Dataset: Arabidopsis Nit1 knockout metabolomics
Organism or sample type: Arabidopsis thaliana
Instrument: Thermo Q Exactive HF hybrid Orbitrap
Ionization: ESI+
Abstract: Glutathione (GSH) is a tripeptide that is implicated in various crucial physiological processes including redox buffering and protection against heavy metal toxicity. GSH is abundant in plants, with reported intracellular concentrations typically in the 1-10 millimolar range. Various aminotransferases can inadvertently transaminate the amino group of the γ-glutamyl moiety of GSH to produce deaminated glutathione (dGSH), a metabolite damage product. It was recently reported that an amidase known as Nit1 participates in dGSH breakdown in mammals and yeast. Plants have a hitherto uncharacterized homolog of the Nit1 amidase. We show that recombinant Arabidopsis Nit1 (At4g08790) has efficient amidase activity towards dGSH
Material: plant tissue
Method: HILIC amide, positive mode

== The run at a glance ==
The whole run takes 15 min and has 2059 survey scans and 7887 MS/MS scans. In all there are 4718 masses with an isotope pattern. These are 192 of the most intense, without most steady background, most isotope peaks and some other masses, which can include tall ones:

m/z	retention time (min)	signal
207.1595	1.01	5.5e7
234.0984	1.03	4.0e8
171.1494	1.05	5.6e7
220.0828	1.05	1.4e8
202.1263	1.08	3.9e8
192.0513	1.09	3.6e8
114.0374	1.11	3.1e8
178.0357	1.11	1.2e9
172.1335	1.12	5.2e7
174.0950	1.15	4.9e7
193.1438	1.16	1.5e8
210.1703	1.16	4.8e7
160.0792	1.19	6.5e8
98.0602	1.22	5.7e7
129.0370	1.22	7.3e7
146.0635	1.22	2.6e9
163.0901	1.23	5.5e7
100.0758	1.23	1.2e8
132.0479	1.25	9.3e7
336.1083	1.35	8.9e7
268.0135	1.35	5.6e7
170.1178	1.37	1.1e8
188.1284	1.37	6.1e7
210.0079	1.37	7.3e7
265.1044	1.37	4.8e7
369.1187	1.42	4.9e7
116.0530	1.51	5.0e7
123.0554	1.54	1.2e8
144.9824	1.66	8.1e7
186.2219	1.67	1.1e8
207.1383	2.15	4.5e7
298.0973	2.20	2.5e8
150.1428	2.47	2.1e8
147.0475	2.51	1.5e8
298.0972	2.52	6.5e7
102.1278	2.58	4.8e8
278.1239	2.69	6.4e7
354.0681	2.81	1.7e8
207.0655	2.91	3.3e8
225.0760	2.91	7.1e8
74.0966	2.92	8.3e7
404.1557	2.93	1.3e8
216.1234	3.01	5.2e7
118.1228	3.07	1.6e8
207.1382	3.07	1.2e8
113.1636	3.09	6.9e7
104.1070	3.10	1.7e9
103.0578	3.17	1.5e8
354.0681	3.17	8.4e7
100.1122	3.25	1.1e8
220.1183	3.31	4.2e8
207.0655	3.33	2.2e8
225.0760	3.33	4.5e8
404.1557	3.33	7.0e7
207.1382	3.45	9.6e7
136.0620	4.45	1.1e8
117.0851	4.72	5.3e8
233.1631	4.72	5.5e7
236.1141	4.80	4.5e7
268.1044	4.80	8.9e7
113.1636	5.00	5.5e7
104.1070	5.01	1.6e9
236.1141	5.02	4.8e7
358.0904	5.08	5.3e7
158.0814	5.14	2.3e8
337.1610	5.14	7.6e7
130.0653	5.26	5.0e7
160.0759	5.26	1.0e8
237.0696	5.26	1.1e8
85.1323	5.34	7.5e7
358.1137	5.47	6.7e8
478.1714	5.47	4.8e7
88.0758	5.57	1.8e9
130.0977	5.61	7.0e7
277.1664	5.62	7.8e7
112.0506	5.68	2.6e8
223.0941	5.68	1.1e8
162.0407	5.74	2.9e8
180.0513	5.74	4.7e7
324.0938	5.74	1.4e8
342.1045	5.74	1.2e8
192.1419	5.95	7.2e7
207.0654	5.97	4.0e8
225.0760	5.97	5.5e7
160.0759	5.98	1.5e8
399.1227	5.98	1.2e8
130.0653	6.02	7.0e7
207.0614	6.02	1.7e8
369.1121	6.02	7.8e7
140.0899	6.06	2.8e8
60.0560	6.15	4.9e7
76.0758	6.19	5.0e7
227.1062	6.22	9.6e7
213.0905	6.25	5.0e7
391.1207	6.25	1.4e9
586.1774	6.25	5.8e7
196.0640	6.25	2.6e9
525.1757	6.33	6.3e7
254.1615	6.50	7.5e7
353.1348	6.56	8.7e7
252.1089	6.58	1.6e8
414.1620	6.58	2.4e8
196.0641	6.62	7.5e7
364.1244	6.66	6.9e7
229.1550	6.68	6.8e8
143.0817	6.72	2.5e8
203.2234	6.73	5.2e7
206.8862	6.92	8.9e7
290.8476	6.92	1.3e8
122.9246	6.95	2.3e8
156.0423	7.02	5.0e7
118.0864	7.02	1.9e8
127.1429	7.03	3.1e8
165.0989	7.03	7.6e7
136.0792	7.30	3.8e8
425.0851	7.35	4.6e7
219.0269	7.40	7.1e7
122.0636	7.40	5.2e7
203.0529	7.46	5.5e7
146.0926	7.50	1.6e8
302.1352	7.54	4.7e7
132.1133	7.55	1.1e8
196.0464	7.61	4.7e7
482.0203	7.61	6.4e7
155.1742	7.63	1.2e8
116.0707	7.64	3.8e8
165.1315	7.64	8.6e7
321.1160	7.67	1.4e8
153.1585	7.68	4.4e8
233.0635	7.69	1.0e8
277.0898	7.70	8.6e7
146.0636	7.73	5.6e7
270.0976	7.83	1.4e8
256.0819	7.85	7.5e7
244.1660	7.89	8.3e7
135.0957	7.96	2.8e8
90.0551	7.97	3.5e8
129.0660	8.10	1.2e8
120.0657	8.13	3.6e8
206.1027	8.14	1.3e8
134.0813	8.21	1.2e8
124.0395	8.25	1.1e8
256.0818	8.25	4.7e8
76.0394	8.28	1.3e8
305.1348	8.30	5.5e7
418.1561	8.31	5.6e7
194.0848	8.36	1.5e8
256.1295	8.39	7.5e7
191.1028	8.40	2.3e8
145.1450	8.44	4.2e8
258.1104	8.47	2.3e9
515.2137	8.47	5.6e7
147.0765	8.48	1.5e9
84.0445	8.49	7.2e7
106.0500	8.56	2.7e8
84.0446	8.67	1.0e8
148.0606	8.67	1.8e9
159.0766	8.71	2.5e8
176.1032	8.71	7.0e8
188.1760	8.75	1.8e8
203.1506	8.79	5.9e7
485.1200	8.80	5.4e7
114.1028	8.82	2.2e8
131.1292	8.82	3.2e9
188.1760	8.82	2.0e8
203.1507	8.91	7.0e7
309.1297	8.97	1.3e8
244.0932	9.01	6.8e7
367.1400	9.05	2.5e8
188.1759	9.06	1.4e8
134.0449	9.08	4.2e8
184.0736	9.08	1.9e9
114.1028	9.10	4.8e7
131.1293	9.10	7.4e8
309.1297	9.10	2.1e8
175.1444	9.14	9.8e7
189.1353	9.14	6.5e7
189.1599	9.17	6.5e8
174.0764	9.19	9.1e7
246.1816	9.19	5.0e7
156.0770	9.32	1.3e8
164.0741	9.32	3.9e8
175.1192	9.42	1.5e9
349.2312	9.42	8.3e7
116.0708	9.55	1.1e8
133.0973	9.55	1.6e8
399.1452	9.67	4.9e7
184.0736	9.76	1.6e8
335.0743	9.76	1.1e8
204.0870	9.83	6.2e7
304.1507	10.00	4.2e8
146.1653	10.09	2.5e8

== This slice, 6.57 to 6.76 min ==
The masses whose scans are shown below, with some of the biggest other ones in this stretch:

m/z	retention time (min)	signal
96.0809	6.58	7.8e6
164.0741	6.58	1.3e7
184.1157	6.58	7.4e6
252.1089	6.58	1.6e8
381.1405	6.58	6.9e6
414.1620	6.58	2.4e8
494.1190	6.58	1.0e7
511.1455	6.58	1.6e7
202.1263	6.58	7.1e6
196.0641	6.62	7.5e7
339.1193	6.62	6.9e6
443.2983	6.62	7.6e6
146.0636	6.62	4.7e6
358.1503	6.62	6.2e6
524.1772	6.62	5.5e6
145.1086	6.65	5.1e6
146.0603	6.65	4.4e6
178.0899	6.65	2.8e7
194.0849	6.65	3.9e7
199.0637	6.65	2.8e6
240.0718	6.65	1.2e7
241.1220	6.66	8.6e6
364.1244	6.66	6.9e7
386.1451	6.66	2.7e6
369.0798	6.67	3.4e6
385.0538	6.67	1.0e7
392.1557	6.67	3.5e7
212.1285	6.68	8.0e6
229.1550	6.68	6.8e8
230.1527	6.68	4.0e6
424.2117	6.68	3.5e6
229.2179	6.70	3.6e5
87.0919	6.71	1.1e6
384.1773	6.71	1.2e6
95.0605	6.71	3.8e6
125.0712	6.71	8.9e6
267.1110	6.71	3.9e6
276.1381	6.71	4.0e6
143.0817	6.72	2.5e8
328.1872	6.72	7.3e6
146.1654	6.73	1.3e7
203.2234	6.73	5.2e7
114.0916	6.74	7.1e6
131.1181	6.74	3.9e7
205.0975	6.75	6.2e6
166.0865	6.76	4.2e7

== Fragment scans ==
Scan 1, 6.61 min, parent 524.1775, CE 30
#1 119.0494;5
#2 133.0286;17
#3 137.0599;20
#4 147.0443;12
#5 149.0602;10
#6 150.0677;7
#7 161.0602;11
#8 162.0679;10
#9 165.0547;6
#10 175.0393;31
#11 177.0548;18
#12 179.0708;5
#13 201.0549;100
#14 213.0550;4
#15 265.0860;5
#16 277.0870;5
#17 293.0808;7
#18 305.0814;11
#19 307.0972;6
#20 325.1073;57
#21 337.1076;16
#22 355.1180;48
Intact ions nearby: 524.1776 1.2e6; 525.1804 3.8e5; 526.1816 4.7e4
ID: [M+NH4]+ of C24H26O12; best candidate, uncertain: Feruloylmalate(4-O-8)Coniferyl alcohol-2, COc1cc(C(O)C(CO)Oc2ccc(C=CC(=O)OC(CC(=O)O)C(=O)O)cc2OC)ccc1O.
Peaks:
  119.0494 C8H7O+
  133.0286 C8H5O2+
  137.0599 C8H9O2+
  147.0443 C9H7O2+
  149.0602 C9H9O2+
  161.0602 C10H9O2+
  162.0679 C10H10O2+•
  165.0547 C9H9O3+
  175.0393 C10H7O3+
  177.0548 C10H9O3+
  179.0708 C10H11O3+
  201.0549 C12H9O3+
  213.0550 C13H9O3+
  265.0860 C17H13O3+
  277.0870 C18H13O3+
  325.1073 C19H17O5+
  355.1180 C20H19O6+
Chance of each structure for C24H26O12 [M+NH4]+:
  Feruloylmalate(4-O-8)Coniferyl alcohol-2, COc1cc(C(O)C(CO)Oc2ccc(C=CC(=O)OC(CC(=O)O)C(=O)O)cc2OC)ccc1O 61%
  none of these 39%

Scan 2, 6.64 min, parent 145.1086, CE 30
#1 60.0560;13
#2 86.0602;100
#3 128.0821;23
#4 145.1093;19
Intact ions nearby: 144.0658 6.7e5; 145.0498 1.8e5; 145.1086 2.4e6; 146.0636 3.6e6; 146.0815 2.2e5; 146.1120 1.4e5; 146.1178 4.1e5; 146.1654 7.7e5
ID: [M+H]+ of C5H12N4O, probably 4-guanidinobutanamide, NC(=O)CCCN=C(N)N.
Peaks:
  86.0602 C4H8NO+ from *CCCC(N)=O
  128.0821 C5H10N3O+ loss of NH3
  145.1093 precursor
Chance of each structure for C5H12N4O [M+H]+:
  4-guanidinobutanamide, NC(=O)CCCN=C(N)N 82%
  none of these 18%

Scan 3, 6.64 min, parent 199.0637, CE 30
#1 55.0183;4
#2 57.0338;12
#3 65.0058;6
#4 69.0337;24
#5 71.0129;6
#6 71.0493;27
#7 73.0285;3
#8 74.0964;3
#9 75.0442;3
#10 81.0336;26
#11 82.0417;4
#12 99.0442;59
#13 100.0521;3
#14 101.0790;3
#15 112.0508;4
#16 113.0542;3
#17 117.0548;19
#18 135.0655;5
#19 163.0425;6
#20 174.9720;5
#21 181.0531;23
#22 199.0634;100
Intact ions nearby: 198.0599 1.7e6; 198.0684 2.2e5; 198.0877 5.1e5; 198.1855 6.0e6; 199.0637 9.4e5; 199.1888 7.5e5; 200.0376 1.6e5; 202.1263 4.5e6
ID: Ion formula probably C6H15O5S+.
Peaks:
  55.0183 C3H3O+
  57.0338 C3H5O+
  65.0058 CH5OS+
  69.0337 C4H5O+
  71.0129 C3H3O2+
  71.0493 C4H7O+
  73.0285 C3H5O2+
  75.0442 C3H7O2+
  81.0336 C5H5O+
  99.0442 C5H7O2+
  117.0548 C5H9O3+
  135.0655 C5H11O4+ loss of CH4OS
  163.0425 C6H11O3S+ loss of 2 H2O
  181.0531 C6H13O4S+ loss of H2O
  199.0634 precursor
Chance of each structure for C6H14O5S [M+H]+:
  5-methylsulfanyloxypentane-1,2,3,4-tetrol, CSOCC(O)C(O)C(O)CO 19%
  CS(=O)CC(O)C(O)C(O)CO (in silico) 11%
  none of these 70%

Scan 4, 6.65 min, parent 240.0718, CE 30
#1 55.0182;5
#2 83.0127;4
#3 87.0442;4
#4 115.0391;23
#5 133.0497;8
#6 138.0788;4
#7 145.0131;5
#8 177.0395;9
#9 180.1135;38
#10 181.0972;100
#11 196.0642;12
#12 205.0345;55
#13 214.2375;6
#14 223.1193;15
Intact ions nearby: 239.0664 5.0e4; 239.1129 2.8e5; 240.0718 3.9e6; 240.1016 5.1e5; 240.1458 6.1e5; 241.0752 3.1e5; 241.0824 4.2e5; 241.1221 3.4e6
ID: C7H14NO8+; most likely C7H10O8 as [M+NH4]+. No structure assigned.

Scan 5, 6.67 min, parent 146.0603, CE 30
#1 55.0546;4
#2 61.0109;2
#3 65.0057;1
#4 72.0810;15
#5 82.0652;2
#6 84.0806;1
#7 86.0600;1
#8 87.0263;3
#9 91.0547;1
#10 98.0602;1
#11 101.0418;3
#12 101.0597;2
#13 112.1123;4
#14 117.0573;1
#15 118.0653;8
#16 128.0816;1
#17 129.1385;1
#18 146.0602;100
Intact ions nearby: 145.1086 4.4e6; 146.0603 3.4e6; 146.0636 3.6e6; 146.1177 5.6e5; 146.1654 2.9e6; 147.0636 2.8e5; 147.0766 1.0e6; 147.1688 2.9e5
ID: Composition C9H8NO+; not identified further. A better scan would help confirm this. The spectrum may be mixed.

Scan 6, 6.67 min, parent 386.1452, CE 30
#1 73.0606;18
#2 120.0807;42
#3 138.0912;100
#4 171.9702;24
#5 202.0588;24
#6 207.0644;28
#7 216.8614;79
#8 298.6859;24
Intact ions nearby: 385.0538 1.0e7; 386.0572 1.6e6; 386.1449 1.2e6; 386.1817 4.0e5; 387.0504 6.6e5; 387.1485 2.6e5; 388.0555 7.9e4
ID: Composition C17H24NO9+; not identified further. A better scan would help confirm this. The spectrum may be mixed.

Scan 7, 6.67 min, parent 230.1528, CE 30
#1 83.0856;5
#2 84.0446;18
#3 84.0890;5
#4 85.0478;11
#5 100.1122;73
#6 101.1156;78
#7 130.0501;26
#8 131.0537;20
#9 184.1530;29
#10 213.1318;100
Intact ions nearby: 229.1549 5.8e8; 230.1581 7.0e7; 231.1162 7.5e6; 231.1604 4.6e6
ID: Low-mass fragments fit 100.1122 C6H14N+, 84.0446 C4H6NO+, 83.0856 C6H11+. Often a marker: 84.0446 (glutamate or glutamine fragment); isomers are possible. The spectrum may be mixed.

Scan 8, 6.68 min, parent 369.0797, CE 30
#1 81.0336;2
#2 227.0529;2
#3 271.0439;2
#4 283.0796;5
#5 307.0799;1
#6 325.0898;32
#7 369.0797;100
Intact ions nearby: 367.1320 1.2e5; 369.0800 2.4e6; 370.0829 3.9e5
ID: C14H18NaO10+; most likely C14H18O10 as [M+Na]+. No structure assigned. Likely class: Organooxygen compounds.
Peaks:
  81.0336 C5H5O+
  227.0529 C8H12NaO6+
  283.0796 C11H16NaO7+ loss of C3H2O3
  307.0799 C13H16NaO7+ loss of CH2O3
  325.0898 C13H18NaO8+ loss of CO2
  369.0797 precursor
Chance of each structure for C14H18O10 [M+Na]+:
  O=C(O)CC(=O)OCC1OC(OCc2ccco2)C(O)C(O)C1O (in silico) 17%
  none of these 83%

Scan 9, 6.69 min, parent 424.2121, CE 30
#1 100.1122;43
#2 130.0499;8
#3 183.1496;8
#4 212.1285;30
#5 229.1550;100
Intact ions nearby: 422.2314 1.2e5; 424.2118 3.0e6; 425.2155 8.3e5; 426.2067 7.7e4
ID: Low-mass fragments fit 130.0499 C5H8NO3+, 100.1122 C6H14N+. Tentative formulas, best first: C17H34N3O7S+, score 0.27.

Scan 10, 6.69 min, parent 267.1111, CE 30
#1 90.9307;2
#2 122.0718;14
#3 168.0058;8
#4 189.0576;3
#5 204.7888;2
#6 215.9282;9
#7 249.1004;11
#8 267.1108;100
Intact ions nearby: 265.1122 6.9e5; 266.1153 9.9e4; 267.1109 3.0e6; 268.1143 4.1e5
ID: Composition C11H20KN2O3+; not identified further. This ion alone may not settle the call.

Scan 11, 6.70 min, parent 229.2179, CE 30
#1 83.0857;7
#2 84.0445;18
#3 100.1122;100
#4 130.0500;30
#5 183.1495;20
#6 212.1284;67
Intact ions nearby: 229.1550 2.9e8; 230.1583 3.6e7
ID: Low-mass fragments fit 83.0857 C6H11+. The spectrum may be mixed.

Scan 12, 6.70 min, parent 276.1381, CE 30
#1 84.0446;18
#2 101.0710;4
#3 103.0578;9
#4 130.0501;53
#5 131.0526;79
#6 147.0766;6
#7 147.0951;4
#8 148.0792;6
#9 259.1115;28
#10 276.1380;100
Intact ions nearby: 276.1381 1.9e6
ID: Ion formula probably C11H22N3O3S+.
Peaks:
  84.0446 C4H6NO+
  101.0710 C4H9N2O+
  103.0578 C5H11S+
  130.0501 C5H8NO3+
  131.0526 C6H11OS+
  147.0766 C5H11N2O3+
  147.0951 C6H15N2S+
  148.0792 C6H14NOS+
  259.1115 C11H19N2O3S+ loss of NH3
  276.1380 precursor

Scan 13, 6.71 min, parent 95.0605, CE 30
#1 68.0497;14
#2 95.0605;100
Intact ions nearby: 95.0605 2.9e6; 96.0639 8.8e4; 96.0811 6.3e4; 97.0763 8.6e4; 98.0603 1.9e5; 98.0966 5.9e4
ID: C5H7N2+; most likely C5H6N2 as [M+H]+. No structure assigned.
Peaks:
  68.0497 C4H6N+ loss of HCN
  95.0605 precursor
Chance of each structure for C5H6N2 [M+H]+:
  1-Vinylimidazole, C=Cn1ccnc1 10%
  3-Pyridinamine, Nc1cccnc1 4%
  none of these 86%

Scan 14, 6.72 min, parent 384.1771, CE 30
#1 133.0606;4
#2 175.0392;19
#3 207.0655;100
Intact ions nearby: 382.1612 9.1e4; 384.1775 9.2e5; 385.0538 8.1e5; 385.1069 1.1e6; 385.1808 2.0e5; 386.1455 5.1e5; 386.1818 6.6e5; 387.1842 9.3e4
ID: Ion formula probably C17H26N3O7+.
Peaks:
  133.0606 C4H9N2O3+
  175.0392 C10H7O3+
  207.0655 C11H11O4+

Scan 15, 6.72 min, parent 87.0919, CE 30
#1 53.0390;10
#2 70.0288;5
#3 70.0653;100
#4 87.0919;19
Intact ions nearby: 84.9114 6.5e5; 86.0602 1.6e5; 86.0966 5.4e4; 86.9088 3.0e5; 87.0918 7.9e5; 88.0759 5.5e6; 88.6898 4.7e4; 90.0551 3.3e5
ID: Ion formula probably C4H11N2+. The call may need more than this one scan.
Peaks:
  70.0653 C4H8N+ loss of NH3
  87.0919 precursor
Chance of each structure for C4H10N2 [M+H]+:
  2-methylprop-1-ene-1,1-diamine, CC(C)=C(N)N 8%
  1-imino-2-methylpropan-2-amine, CC(C)(N)C=N 3%
  but-3-ene-1,1-diamine, C=CCC(N)N 3%
  2-(methylideneamino)propan-2-amine, C=NC(C)(C)N 3%
  none of these 83%

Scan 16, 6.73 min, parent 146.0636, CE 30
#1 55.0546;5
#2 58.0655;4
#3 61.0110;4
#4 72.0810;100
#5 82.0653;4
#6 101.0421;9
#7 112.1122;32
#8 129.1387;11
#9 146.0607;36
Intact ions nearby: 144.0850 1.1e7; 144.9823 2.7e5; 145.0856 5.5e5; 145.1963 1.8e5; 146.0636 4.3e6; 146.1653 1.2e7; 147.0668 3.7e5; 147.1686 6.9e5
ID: C6H12NOS+; most likely C6H11NOS as [M+H]+. No structure assigned. The spectrum may be mixed.
Peaks:
  55.0546 C4H7+ loss of C2H5NOS
  58.0655 C3H8N+ loss of C3H4OS
  61.0110 C2H5S+ loss of C4H7NO
  72.0810 C4H10N+ loss of C2H2OS
  82.0653 C5H8N+ loss of CH4OS
  101.0421 C5H9S+ loss of CH3NO
Chance of each structure for C6H11NOS [M+H]+:
  2-propan-2-yl-1,3-thiazolidin-4-one, CC(C)C1NC(=O)CS1 7%
  6,6-dimethylthiomorpholin-3-one, CC1(C)CNC(=O)CS1 5%
  2-propyl-1,3-thiazolidin-4-one, CCCC1NC(=O)CS1 4%
  none of these 84%

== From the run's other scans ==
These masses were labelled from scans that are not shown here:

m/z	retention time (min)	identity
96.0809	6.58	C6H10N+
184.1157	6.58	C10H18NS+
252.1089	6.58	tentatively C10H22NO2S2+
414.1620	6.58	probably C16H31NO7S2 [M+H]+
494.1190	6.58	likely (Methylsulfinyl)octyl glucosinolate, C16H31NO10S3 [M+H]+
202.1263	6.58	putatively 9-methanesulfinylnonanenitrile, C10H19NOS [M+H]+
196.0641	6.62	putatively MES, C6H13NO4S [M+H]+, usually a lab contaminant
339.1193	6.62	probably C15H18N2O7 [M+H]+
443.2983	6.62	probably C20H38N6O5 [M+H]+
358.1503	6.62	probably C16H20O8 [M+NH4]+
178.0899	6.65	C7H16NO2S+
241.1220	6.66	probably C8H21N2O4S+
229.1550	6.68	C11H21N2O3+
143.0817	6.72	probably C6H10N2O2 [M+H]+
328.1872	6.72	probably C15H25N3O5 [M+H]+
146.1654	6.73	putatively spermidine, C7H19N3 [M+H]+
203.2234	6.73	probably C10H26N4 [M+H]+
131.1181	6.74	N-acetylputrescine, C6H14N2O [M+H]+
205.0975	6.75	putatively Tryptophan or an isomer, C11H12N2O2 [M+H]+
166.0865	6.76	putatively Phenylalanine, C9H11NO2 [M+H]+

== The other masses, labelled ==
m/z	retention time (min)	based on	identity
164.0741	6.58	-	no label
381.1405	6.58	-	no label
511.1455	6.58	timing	probably [M+NH4]+ of the molecule that gives 494.1190 (likely (Methylsulfinyl)octyl glucosinolate)
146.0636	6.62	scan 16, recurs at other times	probably C6H11NOS [M+H]+ (the spectrum may be mixed) (perhaps background, or a peak's tail)
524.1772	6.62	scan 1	tentatively Feruloylmalate(4-O-8)Coniferyl alcohol-2, C24H26O12 [M+NH4]+
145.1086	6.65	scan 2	likely 4-guanidinobutanamide, C5H12N4O [M+H]+
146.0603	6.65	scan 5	probably C9H8NO+ (the spectrum may be mixed)
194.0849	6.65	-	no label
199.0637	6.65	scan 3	tentatively C6H15O5S+
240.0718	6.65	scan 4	probably C7H10O8 [M+NH4]+
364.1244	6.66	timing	probably [M+NH4]+ of the molecule that gives 369.0798 (C14H18O10)
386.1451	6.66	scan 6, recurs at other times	probably C17H24NO9+ (the spectrum may be mixed) (perhaps background, or a peak's tail)
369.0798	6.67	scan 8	probably C14H18O10 [M+Na]+
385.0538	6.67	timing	probably [M+K]+ of the molecule that gives 369.0798 (C14H18O10)
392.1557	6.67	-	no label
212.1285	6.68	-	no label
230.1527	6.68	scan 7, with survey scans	probably an isotope peak of 229.1550
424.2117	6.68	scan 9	no label
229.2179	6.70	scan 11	no label
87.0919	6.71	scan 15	tentatively C4H11N2+
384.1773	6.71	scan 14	tentatively C17H26N3O7+
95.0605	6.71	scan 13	probably C5H6N2 [M+H]+
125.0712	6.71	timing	probably [M+H-H2O]+ of the molecule that gives 143.0817 (C6H10N2O2)
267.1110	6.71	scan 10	probably C11H20KN2O3+
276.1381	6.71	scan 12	tentatively C11H22N3O3S+
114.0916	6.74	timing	probably [M+H-NH3]+ of the molecule that gives 131.1181 (N-acetylputrescine)

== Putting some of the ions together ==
- At 6.58 min, 2 masses probably come from one molecule, likely (Methylsulfinyl)octyl glucosinolate (C16H31NO10S3): 494.1190 [M+H]+ and 511.1455 [M+NH4]+.
- At 6.67 min, 3 masses probably come from one molecule, C14H18O10: 369.0798 [M+Na]+, 364.1244 [M+NH4]+ and 385.0538 [M+K]+.
- At 6.72 min, 2 masses probably come from one molecule, C6H10N2O2: 143.0817 [M+H]+ and 125.0712 [M+H-H2O]+.
- At 6.74 min, 2 masses probably come from one molecule, N-acetylputrescine (C6H14N2O): 131.1181 [M+H]+ and 114.0916 [M+H-NH3]+.